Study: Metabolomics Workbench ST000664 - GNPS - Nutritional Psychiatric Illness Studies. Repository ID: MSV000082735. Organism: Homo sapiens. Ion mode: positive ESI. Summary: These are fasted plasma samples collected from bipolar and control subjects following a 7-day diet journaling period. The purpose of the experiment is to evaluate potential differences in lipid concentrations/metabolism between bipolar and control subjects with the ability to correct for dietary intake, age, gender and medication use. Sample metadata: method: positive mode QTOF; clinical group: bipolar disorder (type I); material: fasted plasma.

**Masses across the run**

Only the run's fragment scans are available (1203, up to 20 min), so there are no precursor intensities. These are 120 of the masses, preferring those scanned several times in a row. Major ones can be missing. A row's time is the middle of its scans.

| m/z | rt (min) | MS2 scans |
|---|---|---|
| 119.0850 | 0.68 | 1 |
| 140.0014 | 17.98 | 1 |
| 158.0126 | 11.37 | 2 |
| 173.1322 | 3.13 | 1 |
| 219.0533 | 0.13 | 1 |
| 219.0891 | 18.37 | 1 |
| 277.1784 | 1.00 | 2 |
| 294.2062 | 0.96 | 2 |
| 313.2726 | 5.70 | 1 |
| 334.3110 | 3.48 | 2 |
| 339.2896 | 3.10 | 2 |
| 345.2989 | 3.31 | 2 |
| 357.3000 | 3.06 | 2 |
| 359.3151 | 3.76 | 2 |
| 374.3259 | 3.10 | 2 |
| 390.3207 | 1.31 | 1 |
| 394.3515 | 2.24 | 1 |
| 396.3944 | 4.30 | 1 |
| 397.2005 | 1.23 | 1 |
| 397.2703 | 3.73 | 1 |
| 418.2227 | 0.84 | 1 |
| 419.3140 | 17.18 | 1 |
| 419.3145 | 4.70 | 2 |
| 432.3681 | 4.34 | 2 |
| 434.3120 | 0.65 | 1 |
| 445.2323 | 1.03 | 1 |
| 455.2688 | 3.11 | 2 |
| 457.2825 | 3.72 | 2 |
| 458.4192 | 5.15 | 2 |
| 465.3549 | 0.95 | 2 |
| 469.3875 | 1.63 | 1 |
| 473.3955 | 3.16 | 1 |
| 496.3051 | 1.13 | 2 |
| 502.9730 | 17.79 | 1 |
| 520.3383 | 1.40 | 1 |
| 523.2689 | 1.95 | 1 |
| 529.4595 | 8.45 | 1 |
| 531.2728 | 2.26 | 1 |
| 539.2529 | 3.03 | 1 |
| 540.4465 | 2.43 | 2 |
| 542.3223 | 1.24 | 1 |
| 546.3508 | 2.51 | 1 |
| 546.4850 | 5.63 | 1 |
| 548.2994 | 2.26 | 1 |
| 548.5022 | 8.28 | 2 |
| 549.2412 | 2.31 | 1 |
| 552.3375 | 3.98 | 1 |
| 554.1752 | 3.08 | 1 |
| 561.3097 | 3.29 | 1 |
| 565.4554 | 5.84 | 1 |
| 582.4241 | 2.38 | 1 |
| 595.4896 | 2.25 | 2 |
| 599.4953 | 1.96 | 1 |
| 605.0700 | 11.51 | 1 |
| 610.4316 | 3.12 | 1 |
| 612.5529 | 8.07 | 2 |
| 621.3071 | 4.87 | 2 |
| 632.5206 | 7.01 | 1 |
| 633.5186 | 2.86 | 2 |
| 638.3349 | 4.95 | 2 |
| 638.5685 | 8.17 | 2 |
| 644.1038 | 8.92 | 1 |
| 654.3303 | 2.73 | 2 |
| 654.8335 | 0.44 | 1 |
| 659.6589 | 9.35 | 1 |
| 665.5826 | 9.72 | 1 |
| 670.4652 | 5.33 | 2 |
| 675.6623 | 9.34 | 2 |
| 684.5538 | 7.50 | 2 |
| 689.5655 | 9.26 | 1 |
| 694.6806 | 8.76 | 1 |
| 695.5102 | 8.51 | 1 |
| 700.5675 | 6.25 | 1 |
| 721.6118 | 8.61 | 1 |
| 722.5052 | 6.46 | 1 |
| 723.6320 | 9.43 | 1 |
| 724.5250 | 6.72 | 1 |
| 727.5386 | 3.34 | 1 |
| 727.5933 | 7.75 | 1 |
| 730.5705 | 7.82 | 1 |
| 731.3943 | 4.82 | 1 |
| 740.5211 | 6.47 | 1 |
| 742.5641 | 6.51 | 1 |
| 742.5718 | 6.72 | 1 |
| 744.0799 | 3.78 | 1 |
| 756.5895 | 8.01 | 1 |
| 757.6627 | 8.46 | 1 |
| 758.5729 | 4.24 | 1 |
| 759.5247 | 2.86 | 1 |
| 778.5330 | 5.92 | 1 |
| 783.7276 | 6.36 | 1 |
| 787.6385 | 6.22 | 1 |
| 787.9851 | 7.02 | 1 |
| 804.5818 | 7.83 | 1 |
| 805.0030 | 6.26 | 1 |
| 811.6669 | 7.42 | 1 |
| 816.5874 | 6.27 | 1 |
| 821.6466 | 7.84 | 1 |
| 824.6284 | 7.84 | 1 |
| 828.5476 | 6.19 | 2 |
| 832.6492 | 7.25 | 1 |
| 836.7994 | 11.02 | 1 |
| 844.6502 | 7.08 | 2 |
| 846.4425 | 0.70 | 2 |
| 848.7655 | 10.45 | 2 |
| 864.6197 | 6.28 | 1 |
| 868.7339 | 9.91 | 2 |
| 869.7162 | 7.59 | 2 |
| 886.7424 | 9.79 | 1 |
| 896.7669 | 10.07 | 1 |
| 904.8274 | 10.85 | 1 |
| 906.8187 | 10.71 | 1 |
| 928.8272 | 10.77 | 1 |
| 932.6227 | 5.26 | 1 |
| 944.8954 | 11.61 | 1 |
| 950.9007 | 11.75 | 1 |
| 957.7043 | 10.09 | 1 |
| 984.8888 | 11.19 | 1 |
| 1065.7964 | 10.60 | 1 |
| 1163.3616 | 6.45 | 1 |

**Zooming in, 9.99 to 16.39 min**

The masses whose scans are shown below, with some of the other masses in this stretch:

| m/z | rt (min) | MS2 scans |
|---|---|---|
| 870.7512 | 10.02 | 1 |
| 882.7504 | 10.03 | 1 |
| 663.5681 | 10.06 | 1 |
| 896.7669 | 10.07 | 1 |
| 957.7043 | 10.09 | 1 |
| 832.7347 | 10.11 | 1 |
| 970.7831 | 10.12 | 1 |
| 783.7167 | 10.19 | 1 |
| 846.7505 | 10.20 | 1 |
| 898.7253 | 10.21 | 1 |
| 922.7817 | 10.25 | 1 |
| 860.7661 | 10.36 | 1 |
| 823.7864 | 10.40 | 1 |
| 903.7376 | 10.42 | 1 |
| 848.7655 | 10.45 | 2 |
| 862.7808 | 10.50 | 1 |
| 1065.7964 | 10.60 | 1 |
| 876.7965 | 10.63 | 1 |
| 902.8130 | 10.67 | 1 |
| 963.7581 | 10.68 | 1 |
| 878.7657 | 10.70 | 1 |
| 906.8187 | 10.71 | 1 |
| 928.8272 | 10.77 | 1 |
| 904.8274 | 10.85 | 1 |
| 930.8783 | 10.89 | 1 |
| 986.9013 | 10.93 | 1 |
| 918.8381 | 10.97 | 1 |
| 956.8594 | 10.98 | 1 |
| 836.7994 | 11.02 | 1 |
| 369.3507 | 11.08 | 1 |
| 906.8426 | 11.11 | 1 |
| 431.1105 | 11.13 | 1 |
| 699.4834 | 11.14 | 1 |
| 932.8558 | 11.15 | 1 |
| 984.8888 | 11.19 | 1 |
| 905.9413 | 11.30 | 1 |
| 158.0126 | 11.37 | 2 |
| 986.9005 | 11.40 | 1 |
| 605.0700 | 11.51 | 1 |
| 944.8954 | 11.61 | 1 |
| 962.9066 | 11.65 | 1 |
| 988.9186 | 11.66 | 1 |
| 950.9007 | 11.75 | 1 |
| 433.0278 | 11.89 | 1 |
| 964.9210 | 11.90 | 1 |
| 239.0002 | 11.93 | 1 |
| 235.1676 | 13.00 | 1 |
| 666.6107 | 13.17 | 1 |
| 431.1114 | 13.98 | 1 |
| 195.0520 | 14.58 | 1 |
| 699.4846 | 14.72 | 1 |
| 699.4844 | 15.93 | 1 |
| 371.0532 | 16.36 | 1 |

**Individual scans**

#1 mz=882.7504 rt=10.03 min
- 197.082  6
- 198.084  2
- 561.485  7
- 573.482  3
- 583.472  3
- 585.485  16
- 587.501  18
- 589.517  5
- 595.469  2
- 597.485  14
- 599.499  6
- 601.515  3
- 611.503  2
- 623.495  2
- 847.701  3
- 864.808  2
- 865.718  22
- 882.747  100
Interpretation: The ion is best explained as C56H100NO6+.
Assigned peaks: m/z 197.082 C10H13O4+; m/z 561.485 C36H65O4+; m/z 583.472 C38H63O4+; m/z 585.485 C38H65O4+; m/z 587.501 C38H67O4+; m/z 589.517 C38H69O4+; m/z 595.469 C39H63O4+; m/z 597.485 C39H65O4+; m/z 611.503 C40H67O4+; m/z 882.747 C56H100NO6+ (precursor)

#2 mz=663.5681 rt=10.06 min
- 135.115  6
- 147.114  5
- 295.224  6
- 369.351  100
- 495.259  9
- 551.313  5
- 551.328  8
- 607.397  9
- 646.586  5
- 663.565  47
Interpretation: Likely formula C45H74O3 ([M+H]+, ion C45H75O3+). (p = 0.93). Class: Steroids and steroid derivatives.
Assigned peaks: m/z 369.351 C27H45+; m/z 663.565 C45H75O3+ (precursor)

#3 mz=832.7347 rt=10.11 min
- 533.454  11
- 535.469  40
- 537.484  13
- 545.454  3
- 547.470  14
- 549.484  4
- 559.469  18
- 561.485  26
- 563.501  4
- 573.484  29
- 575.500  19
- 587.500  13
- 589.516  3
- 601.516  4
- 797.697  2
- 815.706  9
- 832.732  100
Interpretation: Level 4: C52H98NO6+.
Assigned peaks: m/z 533.454 C34H61O4+; m/z 535.469 C34H63O4+; m/z 537.484 C34H65O4+; m/z 545.454 C35H61O4+; m/z 547.470 C35H63O4+; m/z 559.469 C36H63O4+; m/z 561.485 C36H65O4+; m/z 563.501 C36H67O4+; m/z 573.484 C37H65O4+; m/z 575.500 C37H67O4+; m/z 587.500 C38H67O4+; m/z 589.516 C38H69O4+; m/z 601.516 C39H69O4+; m/z 832.732 C52H98NO6+ (precursor)

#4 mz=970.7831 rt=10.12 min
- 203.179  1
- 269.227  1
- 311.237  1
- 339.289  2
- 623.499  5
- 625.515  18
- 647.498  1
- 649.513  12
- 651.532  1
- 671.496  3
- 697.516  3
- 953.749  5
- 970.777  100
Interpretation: Precursor ion composition C63H104NO6+; no structure assigned.
Assigned peaks: m/z 203.179 C15H23+; m/z 269.227 C20H29+; m/z 311.237 C22H31O+; m/z 339.289 C21H39O3+; m/z 651.532 C43H71O4+; m/z 697.516 C47H69O4+; m/z 970.777 C63H104NO6+ (precursor)

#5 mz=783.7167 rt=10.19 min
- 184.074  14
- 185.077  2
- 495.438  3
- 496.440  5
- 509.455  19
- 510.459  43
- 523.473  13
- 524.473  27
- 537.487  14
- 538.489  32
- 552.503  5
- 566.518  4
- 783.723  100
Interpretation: Ion C47H95N2O6+; neutral C47H91NO6, RDBE 3; structure open.
Assigned peaks: m/z 495.438 C31H59O4+; m/z 496.440 C30H58NO4+; m/z 509.455 C32H61O4+; m/z 523.473 C33H63O4+; m/z 524.473 C32H62NO4+; m/z 537.487 C34H65O4+; m/z 538.489 C33H64NO4+; m/z 552.503 C34H66NO4+; m/z 566.518 C35H68NO4+; m/z 783.723 C47H95N2O6+ (precursor)

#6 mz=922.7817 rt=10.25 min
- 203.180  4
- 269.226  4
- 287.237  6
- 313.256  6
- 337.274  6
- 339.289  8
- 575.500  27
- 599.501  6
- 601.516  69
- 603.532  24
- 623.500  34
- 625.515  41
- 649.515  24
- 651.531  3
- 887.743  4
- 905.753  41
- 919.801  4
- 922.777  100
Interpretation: The ion is best explained as C59H104NO6+.
Assigned peaks: m/z 203.180 C15H23+; m/z 269.226 C20H29+; m/z 287.237 C20H31O+; m/z 313.256 C22H33O+; m/z 337.274 C21H37O3+; m/z 339.289 C21H39O3+; m/z 575.500 C37H67O4+; m/z 599.501 C39H67O4+; m/z 601.516 C39H69O4+; m/z 603.532 C39H71O4+; m/z 623.500 C41H67O4+; m/z 625.515 C41H69O4+; m/z 649.515 C43H69O4+; m/z 651.531 C43H71O4+; m/z 887.743 C59H99O5+ (H2O + NH3 lost)

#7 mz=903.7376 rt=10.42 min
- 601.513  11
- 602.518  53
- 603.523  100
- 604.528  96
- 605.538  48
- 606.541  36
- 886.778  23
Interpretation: The ion is C57H100NaO6+. Another ion of the same compound would help confirm this.

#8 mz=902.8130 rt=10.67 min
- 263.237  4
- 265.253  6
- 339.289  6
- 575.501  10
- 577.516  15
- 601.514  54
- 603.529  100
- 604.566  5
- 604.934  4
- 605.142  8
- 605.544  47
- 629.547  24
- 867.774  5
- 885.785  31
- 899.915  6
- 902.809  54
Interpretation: Formula only (level 4): ion C57H108NO6+; adduct uncertain.
Assigned peaks: m/z 263.237 C18H31O+; m/z 265.253 C18H33O+; m/z 339.289 C21H39O3+; m/z 575.501 C37H67O4+; m/z 577.516 C37H69O4+; m/z 604.566 C39H74NO3+; m/z 629.547 C41H73O4+; m/z 885.785 C57H105O6+ (NH3 lost); m/z 902.809 C57H108NO6+ (precursor)

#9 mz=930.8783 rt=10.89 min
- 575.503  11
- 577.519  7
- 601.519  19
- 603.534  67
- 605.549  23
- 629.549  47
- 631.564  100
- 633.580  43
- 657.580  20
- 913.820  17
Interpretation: Tentative composition C60H116NO5+. Another ion of the same compound would help confirm this. (p = 0.52).
Assigned peaks: m/z 575.503 C37H67O4+; m/z 577.519 C37H69O4+; m/z 603.534 C39H71O4+; m/z 605.549 C39H73O4+; m/z 631.564 C41H75O4+; m/z 633.580 C41H77O4+

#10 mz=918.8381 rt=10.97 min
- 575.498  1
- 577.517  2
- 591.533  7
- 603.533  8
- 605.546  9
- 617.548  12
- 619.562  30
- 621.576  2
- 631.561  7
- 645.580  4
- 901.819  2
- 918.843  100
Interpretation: Tentative composition C58H112NO6+.
Assigned peaks: m/z 577.517 C37H69O4+; m/z 591.533 C38H71O4+; m/z 603.533 C39H71O4+; m/z 617.548 C40H73O4+; m/z 619.562 C40H75O4+; m/z 645.580 C42H77O4+; m/z 901.819 C58H109O6+ (NH3 lost); m/z 918.843 C58H112NO6+ (precursor)

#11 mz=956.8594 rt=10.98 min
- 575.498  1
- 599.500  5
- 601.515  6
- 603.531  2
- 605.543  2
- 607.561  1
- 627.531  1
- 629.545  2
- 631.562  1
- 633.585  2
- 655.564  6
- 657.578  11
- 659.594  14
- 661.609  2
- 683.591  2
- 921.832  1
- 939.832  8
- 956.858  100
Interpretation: The ion is C61H114NO6+. (p = 1.00).
Assigned peaks: m/z 599.500 C39H67O4+; m/z 601.515 C39H69O4+; m/z 603.531 C39H71O4+; m/z 627.531 C41H71O4+; m/z 631.562 C41H75O4+; m/z 633.585 C41H77O4+; m/z 655.564 C43H75O4+; m/z 657.578 C43H77O4+; m/z 659.594 C43H79O4+; m/z 661.609 C43H81O4+; m/z 921.832 C61H109O5+ (H2O + NH3 lost); m/z 956.858 C61H114NO6+ (precursor)

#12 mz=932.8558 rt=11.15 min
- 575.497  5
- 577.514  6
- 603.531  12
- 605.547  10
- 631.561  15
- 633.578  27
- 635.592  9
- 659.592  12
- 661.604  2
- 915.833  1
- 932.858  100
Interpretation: The ion is C59H114NO6+. (p = 1.00). Class: Glycerolipids.
Assigned peaks: m/z 605.547 C39H73O4+; m/z 633.578 C41H77O4+; m/z 915.833 C59H111O6+ (NH3 lost); m/z 932.858 C59H114NO6+ (precursor)

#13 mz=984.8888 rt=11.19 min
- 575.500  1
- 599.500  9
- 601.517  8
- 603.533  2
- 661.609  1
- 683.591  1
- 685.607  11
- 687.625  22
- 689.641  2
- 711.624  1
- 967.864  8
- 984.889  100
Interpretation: The ion is C63H118NO6+. (p = 1.00). Class: Glycerolipids.
Assigned peaks: m/z 575.500 C37H67O4+; m/z 599.500 C39H67O4+; m/z 601.517 C39H69O4+; m/z 603.533 C39H71O4+; m/z 661.609 C43H81O4+; m/z 687.625 C45H83O4+; m/z 689.641 C45H85O4+; m/z 967.864 C63H115O6+ (NH3 lost); m/z 984.889 C63H118NO6+ (precursor)

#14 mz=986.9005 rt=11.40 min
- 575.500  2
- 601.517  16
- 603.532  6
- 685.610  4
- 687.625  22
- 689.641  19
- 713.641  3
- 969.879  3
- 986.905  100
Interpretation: Tentative composition C63H120NO6+.
Assigned peaks: m/z 575.500 C37H67O4+; m/z 601.517 C39H69O4+; m/z 603.532 C39H71O4+; m/z 685.610 C45H81O4+; m/z 687.625 C45H83O4+; m/z 689.641 C45H85O4+; m/z 713.641 C47H85O4+; m/z 969.879 C63H117O6+ (NH3 lost); m/z 986.905 C63H120NO6+ (precursor)

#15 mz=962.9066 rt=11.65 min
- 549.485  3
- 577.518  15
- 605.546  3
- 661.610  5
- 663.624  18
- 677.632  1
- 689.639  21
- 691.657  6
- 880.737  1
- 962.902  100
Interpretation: Precursor ion composition C61H120NO6+; no structure assigned.
Assigned peaks: m/z 549.485 C35H65O4+; m/z 577.518 C37H69O4+; m/z 661.610 C43H81O4+; m/z 691.657 C45H87O4+

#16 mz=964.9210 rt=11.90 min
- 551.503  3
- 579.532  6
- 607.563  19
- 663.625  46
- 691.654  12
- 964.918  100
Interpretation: Level 4: C61H122NO6+.
Assigned peaks: m/z 551.503 C35H67O4+; m/z 579.532 C37H71O4+; m/z 607.563 C39H75O4+; m/z 663.625 C43H83O4+; m/z 964.918 C61H122NO6+ (precursor)

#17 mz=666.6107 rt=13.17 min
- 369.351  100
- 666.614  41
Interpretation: Tentative formulas, best first: C45H80NO2+ 0.26.

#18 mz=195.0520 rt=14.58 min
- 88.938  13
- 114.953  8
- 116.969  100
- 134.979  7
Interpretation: Reads as inorganic or metal-containing ion. (p = 0.80)

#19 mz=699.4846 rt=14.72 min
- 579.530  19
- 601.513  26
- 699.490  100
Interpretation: Tentative composition C37H73NaO8P+.

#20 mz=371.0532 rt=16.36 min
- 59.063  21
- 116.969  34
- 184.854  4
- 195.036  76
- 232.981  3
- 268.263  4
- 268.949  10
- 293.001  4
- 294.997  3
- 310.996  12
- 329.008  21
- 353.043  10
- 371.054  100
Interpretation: Reads as metal adduct ion. (p = 0.78)

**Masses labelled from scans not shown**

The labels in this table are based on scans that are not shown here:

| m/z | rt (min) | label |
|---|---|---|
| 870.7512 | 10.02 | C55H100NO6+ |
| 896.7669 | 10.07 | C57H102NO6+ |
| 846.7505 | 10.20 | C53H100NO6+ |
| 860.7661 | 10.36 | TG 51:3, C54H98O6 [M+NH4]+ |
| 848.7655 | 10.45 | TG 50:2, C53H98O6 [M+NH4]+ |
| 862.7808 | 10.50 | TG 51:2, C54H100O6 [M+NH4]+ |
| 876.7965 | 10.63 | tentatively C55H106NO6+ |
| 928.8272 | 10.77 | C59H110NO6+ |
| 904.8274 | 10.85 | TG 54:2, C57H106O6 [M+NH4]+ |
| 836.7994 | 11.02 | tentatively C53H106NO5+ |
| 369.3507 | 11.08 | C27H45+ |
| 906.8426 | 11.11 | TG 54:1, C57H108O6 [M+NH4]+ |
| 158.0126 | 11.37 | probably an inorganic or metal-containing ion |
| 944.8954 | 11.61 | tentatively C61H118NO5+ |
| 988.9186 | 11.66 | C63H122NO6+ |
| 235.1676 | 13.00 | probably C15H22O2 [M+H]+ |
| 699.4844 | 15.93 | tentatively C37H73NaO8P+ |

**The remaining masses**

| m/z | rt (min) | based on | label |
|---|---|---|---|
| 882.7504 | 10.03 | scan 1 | C56H100NO6+ |
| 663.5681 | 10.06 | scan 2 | probably C45H74O3 [M+H]+ |
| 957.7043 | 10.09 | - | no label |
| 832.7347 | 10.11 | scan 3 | C52H98NO6+ |
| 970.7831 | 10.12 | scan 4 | C63H104NO6+ |
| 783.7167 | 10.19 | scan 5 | C47H95N2O6+ |
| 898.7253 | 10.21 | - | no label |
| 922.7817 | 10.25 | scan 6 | C59H104NO6+ |
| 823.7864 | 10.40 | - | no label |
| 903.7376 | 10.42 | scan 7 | probably C57H100NaO6+ |
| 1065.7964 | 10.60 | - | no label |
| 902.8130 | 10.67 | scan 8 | C57H108NO6+ |
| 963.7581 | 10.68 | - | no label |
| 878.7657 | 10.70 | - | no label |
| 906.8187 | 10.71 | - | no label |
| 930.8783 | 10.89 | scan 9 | tentatively C60H116NO5+ |
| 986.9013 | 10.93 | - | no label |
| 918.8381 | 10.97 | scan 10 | tentatively C58H112NO6+ |
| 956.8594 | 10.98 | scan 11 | C61H114NO6+ |
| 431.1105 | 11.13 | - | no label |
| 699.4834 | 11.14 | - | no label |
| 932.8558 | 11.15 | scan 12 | C59H114NO6+ |
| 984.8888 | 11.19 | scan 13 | C63H118NO6+ |
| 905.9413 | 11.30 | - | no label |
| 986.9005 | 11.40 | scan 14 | tentatively C63H120NO6+ |
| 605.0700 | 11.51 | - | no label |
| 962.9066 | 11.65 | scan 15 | C61H120NO6+ |
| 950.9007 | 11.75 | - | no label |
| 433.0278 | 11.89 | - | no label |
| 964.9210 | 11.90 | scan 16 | C61H122NO6+ |
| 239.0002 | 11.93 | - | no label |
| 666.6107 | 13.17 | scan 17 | no label |
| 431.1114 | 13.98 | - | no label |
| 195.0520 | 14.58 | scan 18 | probably an inorganic or metal-containing ion |
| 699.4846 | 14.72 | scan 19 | tentatively C37H73NaO8P+ |
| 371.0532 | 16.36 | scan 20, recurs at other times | probably a metal adduct ion (perhaps background, or a peak's tail) |